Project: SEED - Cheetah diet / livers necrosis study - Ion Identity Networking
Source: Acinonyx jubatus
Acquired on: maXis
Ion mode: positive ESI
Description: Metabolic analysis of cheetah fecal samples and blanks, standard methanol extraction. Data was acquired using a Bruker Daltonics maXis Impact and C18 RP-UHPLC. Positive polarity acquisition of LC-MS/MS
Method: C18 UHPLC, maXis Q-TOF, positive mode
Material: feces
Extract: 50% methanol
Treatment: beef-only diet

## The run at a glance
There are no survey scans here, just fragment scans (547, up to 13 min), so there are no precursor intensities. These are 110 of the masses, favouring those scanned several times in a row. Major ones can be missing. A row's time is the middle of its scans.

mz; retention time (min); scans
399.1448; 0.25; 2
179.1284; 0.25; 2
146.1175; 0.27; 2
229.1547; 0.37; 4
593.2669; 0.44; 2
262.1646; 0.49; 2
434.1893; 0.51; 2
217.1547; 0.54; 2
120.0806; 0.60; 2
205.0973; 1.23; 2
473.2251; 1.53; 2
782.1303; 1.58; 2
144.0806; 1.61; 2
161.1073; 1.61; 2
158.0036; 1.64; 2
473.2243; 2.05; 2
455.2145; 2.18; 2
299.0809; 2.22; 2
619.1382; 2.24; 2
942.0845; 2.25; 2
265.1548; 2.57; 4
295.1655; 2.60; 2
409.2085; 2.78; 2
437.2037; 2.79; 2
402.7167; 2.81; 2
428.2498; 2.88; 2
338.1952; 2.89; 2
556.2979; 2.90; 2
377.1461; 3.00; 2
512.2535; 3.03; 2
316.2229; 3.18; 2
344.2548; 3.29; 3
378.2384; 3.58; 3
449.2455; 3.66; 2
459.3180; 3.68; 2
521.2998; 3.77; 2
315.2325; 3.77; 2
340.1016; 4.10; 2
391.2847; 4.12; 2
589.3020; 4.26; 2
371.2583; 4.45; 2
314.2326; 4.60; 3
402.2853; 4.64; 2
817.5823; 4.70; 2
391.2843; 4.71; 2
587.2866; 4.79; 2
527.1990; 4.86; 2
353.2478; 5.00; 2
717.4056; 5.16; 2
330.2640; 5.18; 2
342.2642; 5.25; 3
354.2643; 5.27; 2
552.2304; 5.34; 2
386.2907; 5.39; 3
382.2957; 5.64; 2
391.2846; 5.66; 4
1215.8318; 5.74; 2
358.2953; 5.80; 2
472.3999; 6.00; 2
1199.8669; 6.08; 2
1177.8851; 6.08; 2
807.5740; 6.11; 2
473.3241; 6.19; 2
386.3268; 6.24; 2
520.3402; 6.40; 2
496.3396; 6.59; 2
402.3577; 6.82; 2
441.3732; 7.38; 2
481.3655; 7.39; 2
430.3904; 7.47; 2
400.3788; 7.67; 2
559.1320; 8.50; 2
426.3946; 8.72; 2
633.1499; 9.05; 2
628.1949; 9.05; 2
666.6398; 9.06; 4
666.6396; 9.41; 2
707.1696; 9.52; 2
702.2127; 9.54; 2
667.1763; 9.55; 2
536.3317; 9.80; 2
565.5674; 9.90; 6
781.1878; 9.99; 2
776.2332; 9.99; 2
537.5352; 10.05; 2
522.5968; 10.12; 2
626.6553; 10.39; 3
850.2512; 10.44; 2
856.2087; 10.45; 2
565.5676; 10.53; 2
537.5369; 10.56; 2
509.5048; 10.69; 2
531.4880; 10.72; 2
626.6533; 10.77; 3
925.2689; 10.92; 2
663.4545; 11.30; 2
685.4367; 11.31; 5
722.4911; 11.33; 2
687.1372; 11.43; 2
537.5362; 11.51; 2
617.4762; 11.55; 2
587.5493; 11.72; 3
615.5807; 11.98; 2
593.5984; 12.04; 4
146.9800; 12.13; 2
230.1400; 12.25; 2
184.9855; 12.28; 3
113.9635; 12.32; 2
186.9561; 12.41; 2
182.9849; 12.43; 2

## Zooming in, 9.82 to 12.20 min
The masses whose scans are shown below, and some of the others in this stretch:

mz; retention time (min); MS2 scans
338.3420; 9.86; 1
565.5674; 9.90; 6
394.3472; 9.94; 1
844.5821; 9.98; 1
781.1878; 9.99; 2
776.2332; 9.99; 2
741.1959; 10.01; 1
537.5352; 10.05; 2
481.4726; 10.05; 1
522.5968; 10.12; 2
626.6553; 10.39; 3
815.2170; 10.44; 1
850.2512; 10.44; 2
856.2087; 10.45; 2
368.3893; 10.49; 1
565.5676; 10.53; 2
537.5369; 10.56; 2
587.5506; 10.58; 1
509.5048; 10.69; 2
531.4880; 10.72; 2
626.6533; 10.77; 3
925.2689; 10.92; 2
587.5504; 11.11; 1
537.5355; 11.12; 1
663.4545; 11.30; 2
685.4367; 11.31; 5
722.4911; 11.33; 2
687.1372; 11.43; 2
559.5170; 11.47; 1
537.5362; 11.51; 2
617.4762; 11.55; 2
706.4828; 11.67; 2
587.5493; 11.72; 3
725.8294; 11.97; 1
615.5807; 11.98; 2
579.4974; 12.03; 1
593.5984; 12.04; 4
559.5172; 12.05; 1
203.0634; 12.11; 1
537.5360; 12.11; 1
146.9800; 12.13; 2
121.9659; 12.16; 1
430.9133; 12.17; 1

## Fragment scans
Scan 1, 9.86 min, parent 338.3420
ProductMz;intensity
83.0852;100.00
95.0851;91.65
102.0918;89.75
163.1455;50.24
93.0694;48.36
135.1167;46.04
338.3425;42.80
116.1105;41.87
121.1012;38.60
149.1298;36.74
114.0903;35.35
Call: Likely formula C22H43NO ([M+H]+, ion C22H44NO+).
Assigned peaks: m/z 83.0852 C6H11+; m/z 93.0694 C7H9+; m/z 95.0851 C7H11+; m/z 102.0918 C5H12NO+; m/z 114.0903 C6H12NO+; m/z 121.1012 C9H13+; m/z 135.1167 C10H15+; m/z 338.3425 precursor

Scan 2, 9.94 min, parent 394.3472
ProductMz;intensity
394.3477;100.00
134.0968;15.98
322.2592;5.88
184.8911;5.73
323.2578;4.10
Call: Tentatively DODPA, CC(C)(C)CC(C)(C)c1ccc(Nc2ccc(C(C)(C)CC(C)(C)C)cc2)cc1 (C28H43N, [M+H]+). Class: Benzene and substituted derivatives.
Ranked candidates for C28H43N [M+H]+: 0.55 DODPA, CC(C)(C)CC(C)(C)c1ccc(Nc2ccc(C(C)(C)CC(C)(C)C)cc2)cc1; 0.07 CCCCCC(C)(C)c1ccc(Nc2ccc(C(C)(C)CCCCC)cc2)cc1; 0.03 CCC(C)(C)C(C)(C)c1ccc(Nc2ccc(C(C)(C)C(C)(C)CC)cc2)cc1; 0.35 other
Assigned peaks: m/z 134.0968 C9H12N+; m/z 394.3477 precursor

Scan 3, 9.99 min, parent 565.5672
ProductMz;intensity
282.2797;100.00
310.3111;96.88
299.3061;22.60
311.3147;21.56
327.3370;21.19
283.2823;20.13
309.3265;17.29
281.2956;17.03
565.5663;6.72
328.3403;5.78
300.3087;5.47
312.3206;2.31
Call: Likely N-[2-(hexadecanoylamino)ethyl]octadecanamide, CCCCCCCCCCCCCCCCCC(=O)NCCNC(=O)CCCCCCCCCCCCCCC or a close isomer (C36H72N2O2, [M+H]+). Class: Fatty Acyls.
Assigned peaks: m/z 281.2956 C18H37N2+; m/z 282.2797 C18H36NO+; m/z 299.3061 C18H39N2O+; m/z 309.3265 C20H41N2+; m/z 310.3111 C20H40NO+; m/z 327.3370 C20H43N2O+; m/z 565.5663 precursor

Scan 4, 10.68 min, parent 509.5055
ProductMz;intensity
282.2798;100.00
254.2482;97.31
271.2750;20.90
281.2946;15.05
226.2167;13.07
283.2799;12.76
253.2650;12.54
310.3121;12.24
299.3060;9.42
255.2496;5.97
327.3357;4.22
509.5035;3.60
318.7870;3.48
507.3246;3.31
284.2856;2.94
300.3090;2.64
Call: [M+H]+ of C32H64N2O2; a weak lead is N-[2-(tetradecanoylamino)ethyl]hexadecanamide, CCCCCCCCCCCCCCCC(=O)NCCNC(=O)CCCCCCCCCCCCC or something close to it. Class: Fatty Acyls.
Assigned peaks: m/z 226.2167 C14H28NO+; m/z 254.2482 C16H32NO+; m/z 271.2750 C16H35N2O+; m/z 281.2946 C18H37N2+; m/z 282.2798 C18H36NO+; m/z 299.3060 C18H39N2O+; m/z 327.3357 C20H43N2O+; m/z 509.5035 precursor

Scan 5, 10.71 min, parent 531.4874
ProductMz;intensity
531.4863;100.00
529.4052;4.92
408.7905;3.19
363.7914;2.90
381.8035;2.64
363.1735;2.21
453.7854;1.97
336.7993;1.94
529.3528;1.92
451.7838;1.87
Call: Elutes with scan 4, and the two masses fit one molecule, C32H64N2O2, as [M+H]+ there and [M+Na]+ here. The ion is then C32H64N2NaO2+.

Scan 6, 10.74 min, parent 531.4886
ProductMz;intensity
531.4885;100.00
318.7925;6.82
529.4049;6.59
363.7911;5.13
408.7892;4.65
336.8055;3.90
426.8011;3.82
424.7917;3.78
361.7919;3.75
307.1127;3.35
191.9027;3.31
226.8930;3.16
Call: Comes out with scan 4, and the two masses fit one molecule, C32H64N2O2, as [M+H]+ there and [M+Na]+ here. The ion is then C32H64N2NaO2+.

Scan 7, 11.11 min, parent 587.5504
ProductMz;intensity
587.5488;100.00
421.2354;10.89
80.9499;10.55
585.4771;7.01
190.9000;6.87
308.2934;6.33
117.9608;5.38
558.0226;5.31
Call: Likely inorganic or metal-containing ion. A better scan would help confirm this.

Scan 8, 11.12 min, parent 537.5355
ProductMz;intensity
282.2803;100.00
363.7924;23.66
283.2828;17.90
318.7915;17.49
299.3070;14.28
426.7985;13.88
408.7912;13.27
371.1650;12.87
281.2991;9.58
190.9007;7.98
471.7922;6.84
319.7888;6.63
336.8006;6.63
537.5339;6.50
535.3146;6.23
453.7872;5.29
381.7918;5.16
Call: Composition C34H69N2O2+; not identified further.

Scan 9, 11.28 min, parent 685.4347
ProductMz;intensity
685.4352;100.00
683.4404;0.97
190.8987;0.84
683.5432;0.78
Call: Composition C42H63NaO4P+; not identified further. This ion alone may not settle the call.

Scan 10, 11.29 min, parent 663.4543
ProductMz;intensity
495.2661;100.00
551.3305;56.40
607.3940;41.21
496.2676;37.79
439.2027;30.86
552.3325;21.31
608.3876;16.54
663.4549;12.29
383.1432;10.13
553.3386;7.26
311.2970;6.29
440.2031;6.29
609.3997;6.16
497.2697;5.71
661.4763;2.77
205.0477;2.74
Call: [M+H]+ of Tris(2,4-di-tert-butylphenyl)phosphate (C42H63O4P); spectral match. c1cc(C(C)(C)C)cc(C(C)(C)C)c1OP(=O)(Oc1ccc(C(C)(C)C)cc1C(C)(C)C)Oc1ccc(C(C)(C)C)cc1C(C)(C)C. Class: Organic phosphoric acids and derivatives.
Assigned peaks: m/z 439.2027 C26H32O4P+; m/z 495.2661 C30H40O4P+; m/z 551.3305 C34H48O4P+; m/z 663.4549 precursor

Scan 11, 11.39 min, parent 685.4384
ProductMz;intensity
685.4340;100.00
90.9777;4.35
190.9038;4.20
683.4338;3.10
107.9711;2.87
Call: Elutes with scan 10, and together they fit one molecule, C42H63O4P, as [M+H]+ there and [M+Na]+ here. So this ion is probably C42H63NaO4P+.

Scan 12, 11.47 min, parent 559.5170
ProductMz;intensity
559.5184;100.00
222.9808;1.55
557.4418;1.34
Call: Likely inorganic or metal-containing ion. A better scan would help confirm this.

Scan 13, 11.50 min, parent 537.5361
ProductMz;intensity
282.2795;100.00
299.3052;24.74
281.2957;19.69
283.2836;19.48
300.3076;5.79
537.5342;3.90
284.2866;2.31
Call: [M+H]+ of C34H68N2O2; a weak lead is N-[2-(hexadecanoylamino)ethyl]hexadecanamide, CCCCCCCCCCCCCCCC(=O)NCCNC(=O)CCCCCCCCCCCCCCC or something close to it. Class: Fatty Acyls.
Assigned peaks: m/z 281.2957 C18H37N2+; m/z 282.2795 C18H36NO+; m/z 299.3052 C18H39N2O+; m/z 537.5342 precursor

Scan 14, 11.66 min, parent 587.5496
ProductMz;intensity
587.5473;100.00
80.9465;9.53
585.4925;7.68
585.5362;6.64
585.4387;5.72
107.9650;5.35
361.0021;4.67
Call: Likely inorganic or metal-containing ion. A better scan would help confirm this.

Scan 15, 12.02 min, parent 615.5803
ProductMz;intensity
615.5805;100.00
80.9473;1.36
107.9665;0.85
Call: Likely inorganic or metal-containing ion. A better scan would help confirm this.

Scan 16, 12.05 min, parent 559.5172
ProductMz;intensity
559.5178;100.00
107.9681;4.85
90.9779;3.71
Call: Likely inorganic or metal-containing ion. A better scan would help confirm this.

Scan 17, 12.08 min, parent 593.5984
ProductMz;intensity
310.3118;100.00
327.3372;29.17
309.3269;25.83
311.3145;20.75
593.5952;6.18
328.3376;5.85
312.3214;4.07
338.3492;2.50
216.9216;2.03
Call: Composition C38H77N2O2+; not identified further.

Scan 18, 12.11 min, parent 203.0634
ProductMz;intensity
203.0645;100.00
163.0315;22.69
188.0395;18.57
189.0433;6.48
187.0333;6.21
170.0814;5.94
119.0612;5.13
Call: Composition C11H11N2S+; not identified further. A better scan would help confirm this.
Ranked candidates for C11H10N2S [M+H]+: 0.12 1,6-dimethyl-[1,3]thiazolo[3,2-a]benzimidazole, Cc1ccc2c(c1)nc1scc(C)n12; 0.05 Cc1ccc2nc3scc(C)n3c2c1 (in silico); 0.83 other
Assigned peaks: m/z 119.0612 C7H7N2+; m/z 163.0315 C8H7N2S+; m/z 187.0333 C10H7N2S+; m/z 188.0395 C10H8N2S+•; m/z 203.0645 precursor

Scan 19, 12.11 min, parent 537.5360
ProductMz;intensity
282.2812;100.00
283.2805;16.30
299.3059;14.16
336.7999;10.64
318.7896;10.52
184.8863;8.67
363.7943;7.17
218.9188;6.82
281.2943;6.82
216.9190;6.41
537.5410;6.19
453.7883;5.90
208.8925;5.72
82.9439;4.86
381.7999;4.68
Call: Composition C34H69N2O2+; not identified further.

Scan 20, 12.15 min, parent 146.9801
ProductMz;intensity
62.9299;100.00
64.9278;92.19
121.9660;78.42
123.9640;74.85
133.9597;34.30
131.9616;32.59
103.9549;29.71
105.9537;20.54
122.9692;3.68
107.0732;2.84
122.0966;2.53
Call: Likely inorganic or metal-containing ion.

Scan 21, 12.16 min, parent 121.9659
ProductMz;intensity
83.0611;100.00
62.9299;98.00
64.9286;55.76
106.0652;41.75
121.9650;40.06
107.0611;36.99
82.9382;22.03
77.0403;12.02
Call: Likely inorganic or metal-containing ion.

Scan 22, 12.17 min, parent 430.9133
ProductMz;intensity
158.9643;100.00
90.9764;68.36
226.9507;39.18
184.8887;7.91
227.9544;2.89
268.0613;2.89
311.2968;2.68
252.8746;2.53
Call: Likely salt cluster ion.

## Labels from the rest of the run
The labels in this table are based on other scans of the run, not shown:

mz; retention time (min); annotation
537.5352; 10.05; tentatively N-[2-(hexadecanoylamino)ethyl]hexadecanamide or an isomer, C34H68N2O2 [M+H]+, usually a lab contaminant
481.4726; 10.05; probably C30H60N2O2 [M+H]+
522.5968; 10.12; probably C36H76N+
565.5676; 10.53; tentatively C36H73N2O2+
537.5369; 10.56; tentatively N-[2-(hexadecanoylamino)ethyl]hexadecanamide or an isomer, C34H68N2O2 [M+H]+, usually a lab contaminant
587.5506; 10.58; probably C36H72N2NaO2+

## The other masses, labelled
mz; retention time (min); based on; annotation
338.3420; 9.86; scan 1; probably C22H43NO [M+H]+
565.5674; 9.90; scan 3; likely N-[2-(hexadecanoylamino)ethyl]octadecanamide or an isomer, C36H72N2O2 [M+H]+, usually a lab contaminant
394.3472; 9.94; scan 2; tentatively DODPA, C28H43N [M+H]+, usually a lab contaminant
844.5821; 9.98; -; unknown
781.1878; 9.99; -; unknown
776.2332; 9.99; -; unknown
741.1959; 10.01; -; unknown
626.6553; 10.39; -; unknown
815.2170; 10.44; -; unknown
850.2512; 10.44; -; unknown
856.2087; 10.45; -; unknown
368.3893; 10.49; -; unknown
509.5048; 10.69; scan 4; tentatively N-[2-(tetradecanoylamino)ethyl]hexadecanamide or an isomer, C32H64N2O2 [M+H]+, usually a lab contaminant
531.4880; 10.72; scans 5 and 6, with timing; probably [M+Na]+ of the molecule that gives 509.5048 (C32H64N2O2), usually a lab contaminant
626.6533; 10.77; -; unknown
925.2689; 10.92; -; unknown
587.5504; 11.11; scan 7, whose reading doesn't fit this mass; unknown
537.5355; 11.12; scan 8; probably C34H69N2O2+
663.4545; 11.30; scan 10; putatively Tris(2,4-di-tert-butylphenyl)phosphate, C42H63O4P [M+H]+, usually a lab contaminant
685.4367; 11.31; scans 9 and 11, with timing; probably [M+Na]+ of the molecule that gives 663.4545 (putatively Tris(2,4-di-tert-butylphenyl)phosphate), usually a lab contaminant
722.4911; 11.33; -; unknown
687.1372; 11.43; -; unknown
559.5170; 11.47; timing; probably [M+Na]+ of the molecule that gives 537.5362 (tentatively N-[2-(hexadecanoylamino)ethyl]hexadecanamide or an isomer), usually a lab contaminant
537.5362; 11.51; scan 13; tentatively N-[2-(hexadecanoylamino)ethyl]hexadecanamide or an isomer, C34H68N2O2 [M+H]+, usually a lab contaminant
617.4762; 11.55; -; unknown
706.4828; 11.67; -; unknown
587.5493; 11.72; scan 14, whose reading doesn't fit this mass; unknown
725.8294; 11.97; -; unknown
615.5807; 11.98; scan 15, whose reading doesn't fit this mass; unknown
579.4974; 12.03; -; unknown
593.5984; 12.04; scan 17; probably C38H77N2O2+
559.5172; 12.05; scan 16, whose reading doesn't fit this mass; unknown
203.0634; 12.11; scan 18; probably C11H11N2S+
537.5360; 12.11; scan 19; probably C34H69N2O2+
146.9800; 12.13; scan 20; probably an inorganic or metal-containing ion
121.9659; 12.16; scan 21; probably an inorganic or metal-containing ion
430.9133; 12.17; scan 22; probably a salt cluster ion

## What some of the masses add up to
- At 10.69 min, 2 masses probably come from one molecule, tentatively N-[2-(tetradecanoylamino)ethyl]hexadecanamide or an isomer (C32H64N2O2), usually a lab contaminant: 509.5048 [M+H]+ and 531.4880 [M+Na]+.
- At 11.30 min, 2 masses probably come from one molecule, putatively Tris(2,4-di-tert-butylphenyl)phosphate (C42H63O4P), usually a lab contaminant: 663.4545 [M+H]+ and 685.4367 [M+Na]+.
- At 11.51 min, 2 masses probably come from one molecule, tentatively N-[2-(hexadecanoylamino)ethyl]hexadecanamide or an isomer (C34H68N2O2), usually a lab contaminant: 537.5362 [M+H]+ and 559.5170 [M+Na]+.